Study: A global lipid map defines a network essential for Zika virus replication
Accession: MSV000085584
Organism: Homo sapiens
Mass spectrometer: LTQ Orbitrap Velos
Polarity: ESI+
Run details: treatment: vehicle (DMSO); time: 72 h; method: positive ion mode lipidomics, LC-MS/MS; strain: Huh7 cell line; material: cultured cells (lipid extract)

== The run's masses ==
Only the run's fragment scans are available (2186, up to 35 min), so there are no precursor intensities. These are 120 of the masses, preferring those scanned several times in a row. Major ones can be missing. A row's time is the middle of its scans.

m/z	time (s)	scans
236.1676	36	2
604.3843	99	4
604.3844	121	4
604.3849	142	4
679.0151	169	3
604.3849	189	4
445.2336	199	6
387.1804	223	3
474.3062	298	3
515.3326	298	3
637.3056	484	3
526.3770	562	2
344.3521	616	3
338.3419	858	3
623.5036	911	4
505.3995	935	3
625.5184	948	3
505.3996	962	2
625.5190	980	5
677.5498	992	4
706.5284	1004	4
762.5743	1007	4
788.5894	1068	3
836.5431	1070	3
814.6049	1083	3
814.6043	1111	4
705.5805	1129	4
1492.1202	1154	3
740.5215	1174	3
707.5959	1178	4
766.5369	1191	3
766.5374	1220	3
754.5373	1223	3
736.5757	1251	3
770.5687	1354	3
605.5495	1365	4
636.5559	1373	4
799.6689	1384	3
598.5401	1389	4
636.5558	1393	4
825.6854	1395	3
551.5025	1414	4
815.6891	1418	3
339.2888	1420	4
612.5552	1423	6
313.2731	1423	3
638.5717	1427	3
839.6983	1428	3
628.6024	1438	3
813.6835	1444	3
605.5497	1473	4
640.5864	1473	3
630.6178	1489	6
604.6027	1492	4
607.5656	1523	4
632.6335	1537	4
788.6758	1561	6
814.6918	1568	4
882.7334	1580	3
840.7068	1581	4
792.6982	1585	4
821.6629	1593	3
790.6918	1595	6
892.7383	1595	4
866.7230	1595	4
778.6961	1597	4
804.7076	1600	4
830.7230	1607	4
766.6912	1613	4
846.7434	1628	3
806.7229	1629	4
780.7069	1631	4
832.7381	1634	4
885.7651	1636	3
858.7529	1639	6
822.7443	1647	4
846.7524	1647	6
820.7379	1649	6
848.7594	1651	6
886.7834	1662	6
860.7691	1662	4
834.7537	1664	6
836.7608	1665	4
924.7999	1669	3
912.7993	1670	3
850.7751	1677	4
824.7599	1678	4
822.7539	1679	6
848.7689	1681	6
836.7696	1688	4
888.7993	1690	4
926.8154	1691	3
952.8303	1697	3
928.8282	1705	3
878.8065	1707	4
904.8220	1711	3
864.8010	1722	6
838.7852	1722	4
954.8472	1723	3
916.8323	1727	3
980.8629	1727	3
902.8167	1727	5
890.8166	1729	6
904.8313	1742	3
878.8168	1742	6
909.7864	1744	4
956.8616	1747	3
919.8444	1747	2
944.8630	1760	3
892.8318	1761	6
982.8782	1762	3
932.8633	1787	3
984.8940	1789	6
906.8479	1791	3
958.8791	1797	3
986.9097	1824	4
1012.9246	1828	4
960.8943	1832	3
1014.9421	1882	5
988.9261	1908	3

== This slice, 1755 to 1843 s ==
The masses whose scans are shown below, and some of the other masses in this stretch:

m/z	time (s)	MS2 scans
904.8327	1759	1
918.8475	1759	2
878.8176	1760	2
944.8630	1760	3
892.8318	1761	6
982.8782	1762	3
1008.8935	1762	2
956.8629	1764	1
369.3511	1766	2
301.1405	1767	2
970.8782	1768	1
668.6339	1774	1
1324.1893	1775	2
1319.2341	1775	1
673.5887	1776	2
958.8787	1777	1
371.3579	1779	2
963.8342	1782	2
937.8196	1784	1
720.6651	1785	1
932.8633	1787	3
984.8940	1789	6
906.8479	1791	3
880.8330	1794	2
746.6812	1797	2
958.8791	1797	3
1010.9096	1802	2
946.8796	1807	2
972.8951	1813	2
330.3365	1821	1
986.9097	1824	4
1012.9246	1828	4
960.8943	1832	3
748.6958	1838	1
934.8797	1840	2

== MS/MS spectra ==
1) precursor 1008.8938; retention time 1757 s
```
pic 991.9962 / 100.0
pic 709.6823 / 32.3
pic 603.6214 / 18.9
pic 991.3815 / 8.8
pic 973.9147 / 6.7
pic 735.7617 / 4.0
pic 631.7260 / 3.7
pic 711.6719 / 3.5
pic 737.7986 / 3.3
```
Tentative composition C65H118NO6+. Some main peaks are unassigned, so the spectrum may be mixed.

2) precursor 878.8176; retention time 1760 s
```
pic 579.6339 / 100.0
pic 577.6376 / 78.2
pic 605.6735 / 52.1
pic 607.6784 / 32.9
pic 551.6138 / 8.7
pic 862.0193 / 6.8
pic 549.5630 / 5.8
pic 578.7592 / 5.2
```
Tentative composition C55H108NO6+. This scan alone may not settle the call. Confidence 0.75.
Fragment ions:
- 607.6784: C42H87O+
- 551.6138: C38H79O+
- 549.5630: C37H73O2+

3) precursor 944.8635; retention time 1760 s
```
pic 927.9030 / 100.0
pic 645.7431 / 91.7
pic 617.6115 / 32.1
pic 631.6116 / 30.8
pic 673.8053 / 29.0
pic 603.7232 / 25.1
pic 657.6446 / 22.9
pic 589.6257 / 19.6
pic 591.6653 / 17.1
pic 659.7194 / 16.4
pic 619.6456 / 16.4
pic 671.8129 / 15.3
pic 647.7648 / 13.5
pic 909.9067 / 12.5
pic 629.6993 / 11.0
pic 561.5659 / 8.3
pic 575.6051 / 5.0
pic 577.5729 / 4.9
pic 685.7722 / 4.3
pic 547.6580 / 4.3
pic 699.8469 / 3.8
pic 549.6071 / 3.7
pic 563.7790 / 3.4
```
Tentative composition C60H114NO6+.

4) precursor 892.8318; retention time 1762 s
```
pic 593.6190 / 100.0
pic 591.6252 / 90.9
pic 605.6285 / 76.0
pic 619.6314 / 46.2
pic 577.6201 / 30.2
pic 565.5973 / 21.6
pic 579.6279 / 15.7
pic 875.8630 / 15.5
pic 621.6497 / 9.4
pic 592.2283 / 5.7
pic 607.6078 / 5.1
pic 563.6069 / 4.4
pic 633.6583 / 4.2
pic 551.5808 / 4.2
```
Tentative composition C56H110NO6+.

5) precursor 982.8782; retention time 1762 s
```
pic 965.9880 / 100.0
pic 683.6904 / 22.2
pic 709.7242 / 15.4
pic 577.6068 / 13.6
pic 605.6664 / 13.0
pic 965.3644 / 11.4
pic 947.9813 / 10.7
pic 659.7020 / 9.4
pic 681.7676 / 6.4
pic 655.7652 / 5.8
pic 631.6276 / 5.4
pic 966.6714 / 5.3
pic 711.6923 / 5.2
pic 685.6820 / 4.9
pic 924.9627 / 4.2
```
Tentative composition C63H116NO6+. Some main peaks are unassigned, so the spectrum may be mixed.

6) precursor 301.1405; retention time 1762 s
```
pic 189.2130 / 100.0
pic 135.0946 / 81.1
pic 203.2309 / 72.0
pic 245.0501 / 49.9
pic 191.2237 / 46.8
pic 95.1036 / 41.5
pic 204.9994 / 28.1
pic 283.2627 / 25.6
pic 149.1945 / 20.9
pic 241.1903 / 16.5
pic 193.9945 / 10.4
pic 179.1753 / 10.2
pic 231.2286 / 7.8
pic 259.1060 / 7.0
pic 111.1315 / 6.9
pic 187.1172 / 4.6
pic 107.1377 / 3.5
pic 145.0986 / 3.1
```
Tentative composition C16H22NaO4+. This scan alone may not settle the call. Some main peaks are unassigned, so the spectrum may be mixed.

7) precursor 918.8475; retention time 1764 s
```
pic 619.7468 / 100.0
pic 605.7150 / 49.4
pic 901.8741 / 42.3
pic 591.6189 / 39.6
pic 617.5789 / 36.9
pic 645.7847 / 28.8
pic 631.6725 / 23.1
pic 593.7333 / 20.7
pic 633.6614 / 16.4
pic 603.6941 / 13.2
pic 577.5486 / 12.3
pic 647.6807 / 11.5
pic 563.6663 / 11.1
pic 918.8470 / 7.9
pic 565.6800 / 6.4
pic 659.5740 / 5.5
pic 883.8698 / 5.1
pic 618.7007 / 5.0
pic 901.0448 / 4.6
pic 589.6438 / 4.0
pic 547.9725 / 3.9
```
Tentative composition C58H112NO6+.

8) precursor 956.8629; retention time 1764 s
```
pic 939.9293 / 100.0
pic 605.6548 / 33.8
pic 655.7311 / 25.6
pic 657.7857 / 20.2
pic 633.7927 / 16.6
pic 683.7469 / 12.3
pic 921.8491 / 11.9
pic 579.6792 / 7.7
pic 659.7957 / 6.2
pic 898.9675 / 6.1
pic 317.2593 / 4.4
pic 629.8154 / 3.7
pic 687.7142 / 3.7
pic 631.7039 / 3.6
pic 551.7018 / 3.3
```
Tentative composition C61H114NO6+.

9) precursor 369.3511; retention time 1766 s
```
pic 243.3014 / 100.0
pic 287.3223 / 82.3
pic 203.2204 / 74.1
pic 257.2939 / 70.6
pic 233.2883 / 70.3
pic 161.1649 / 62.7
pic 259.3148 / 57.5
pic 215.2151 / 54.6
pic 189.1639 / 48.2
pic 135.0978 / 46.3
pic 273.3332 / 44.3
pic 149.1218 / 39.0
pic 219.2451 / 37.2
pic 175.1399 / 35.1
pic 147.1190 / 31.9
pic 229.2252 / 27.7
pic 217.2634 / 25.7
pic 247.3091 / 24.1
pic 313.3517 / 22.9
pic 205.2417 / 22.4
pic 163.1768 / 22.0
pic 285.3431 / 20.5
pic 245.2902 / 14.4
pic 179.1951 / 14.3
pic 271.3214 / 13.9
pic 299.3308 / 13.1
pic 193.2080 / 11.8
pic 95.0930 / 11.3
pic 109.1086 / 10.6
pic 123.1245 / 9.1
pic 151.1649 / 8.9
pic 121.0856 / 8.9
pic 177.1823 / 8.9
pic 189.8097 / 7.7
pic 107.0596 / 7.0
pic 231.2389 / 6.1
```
Composition C27H45+; not identified further. This scan alone may not settle the call. Some main peaks are unassigned, so the spectrum may be mixed.

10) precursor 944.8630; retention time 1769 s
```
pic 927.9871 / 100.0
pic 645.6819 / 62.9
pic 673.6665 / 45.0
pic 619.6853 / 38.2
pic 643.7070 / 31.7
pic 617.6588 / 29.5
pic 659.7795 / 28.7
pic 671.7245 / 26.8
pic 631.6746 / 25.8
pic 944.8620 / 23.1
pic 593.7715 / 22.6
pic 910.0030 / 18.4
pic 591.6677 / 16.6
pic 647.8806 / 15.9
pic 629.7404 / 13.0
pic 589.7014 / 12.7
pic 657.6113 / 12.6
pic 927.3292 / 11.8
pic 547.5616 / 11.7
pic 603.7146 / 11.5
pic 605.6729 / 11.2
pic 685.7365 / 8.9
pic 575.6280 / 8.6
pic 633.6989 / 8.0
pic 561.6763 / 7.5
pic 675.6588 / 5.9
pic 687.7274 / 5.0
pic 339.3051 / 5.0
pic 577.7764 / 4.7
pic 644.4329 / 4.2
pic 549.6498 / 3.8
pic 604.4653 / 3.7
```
Tentative composition C60H114NO6+.

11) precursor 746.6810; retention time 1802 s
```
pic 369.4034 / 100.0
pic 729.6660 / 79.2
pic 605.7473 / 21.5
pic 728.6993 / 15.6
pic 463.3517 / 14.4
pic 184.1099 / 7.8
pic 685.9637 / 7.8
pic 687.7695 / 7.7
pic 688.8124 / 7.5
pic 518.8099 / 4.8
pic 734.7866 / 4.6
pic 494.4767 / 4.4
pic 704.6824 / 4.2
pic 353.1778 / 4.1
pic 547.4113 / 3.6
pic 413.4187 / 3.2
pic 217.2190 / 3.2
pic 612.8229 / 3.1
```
Tentative composition C51H88NO2+. Some main peaks are unassigned, so the spectrum may be mixed.

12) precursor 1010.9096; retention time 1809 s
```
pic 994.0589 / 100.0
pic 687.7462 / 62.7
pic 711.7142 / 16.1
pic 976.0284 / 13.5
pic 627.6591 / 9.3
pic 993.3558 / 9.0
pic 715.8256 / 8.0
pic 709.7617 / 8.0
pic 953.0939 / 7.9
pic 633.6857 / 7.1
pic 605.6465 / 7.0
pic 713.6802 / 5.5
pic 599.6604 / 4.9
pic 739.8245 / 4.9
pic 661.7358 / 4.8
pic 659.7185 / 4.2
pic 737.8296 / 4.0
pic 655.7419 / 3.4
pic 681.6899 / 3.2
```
Tentative composition C65H120NO6+. Some main peaks are unassigned, so the spectrum may be mixed.

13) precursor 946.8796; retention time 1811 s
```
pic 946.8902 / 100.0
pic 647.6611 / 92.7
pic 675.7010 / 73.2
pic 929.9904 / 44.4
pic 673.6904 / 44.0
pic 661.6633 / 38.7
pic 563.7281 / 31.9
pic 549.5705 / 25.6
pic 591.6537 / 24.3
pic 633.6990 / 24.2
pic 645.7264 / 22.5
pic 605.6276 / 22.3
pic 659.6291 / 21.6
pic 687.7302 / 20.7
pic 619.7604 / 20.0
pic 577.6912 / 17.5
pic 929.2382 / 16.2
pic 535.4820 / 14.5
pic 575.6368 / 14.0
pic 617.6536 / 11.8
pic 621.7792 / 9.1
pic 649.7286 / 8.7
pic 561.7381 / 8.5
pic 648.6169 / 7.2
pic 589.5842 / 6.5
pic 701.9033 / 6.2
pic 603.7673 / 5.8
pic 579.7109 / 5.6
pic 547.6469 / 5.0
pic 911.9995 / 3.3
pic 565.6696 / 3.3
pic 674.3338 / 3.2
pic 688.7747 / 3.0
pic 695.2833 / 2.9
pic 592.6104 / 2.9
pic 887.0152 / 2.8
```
Tentative composition C60H116NO6+.

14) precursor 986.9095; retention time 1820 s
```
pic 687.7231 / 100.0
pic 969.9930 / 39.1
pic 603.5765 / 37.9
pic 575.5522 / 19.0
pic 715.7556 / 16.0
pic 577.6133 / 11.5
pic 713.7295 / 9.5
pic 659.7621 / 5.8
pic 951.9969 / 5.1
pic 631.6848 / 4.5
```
Composition C63H120NO6+; not identified further. This scan alone may not settle the call. Confidence 0.98.

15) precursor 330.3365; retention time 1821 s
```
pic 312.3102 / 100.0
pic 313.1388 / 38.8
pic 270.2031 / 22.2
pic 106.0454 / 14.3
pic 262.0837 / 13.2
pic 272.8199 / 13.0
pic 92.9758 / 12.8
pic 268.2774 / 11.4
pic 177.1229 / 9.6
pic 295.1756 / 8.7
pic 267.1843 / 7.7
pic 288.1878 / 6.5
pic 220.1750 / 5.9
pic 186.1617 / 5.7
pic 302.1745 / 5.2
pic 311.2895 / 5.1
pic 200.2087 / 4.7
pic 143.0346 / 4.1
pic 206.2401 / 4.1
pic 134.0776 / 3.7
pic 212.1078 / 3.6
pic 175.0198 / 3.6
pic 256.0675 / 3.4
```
Tentative composition C20H44NO2+.

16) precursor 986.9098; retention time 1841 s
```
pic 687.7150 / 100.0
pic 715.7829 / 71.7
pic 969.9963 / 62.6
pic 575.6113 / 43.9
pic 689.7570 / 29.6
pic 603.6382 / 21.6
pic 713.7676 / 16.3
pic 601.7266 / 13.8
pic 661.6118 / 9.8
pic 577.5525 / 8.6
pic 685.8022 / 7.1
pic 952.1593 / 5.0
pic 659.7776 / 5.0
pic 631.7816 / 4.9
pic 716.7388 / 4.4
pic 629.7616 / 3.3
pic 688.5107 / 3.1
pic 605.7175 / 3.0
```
Tentative composition C63H120NO6+.

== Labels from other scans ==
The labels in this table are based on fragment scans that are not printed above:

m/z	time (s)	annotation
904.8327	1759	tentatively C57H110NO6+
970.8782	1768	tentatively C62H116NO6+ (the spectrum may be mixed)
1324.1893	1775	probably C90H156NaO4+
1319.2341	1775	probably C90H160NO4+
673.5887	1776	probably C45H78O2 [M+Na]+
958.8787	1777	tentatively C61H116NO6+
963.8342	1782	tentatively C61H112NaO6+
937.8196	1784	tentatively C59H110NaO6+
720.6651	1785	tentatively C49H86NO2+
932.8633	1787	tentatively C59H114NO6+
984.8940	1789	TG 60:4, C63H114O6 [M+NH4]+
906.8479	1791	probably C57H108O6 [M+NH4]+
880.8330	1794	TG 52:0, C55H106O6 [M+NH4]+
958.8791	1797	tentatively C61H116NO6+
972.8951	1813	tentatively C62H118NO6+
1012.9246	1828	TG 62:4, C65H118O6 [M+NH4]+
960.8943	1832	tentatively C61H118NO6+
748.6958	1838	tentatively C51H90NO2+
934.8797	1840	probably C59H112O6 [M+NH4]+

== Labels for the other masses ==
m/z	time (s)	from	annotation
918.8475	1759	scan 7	tentatively C58H112NO6+
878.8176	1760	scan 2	tentatively C55H108NO6+
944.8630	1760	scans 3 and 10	tentatively C60H114NO6+
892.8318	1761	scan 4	tentatively C56H110NO6+
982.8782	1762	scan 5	tentatively C63H116NO6+ (the spectrum may be mixed)
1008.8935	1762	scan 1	tentatively C65H118NO6+ (the spectrum may be mixed)
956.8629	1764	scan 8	tentatively C61H114NO6+
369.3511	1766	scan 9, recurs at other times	probably C27H45+ (the spectrum may be mixed) (perhaps background, or a peak's tail)
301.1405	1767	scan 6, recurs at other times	tentatively C16H22NaO4+ (the spectrum may be mixed) (perhaps background, or a peak's tail)
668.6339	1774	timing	probably [M+NH4]+ of the molecule that gives 673.5887 (C45H78O2)
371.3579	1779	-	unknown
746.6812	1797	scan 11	tentatively C51H88NO2+ (the spectrum may be mixed)
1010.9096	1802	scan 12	tentatively C65H120NO6+ (the spectrum may be mixed)
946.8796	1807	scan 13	tentatively C60H116NO6+
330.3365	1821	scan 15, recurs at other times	tentatively C20H44NO2+ (perhaps background, or a peak's tail)
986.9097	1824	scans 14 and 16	probably C63H120NO6+

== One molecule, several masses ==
- At 1776 s, 2 masses probably come from one molecule, C45H78O2: 673.5887 [M+Na]+ and 668.6339 [M+NH4]+.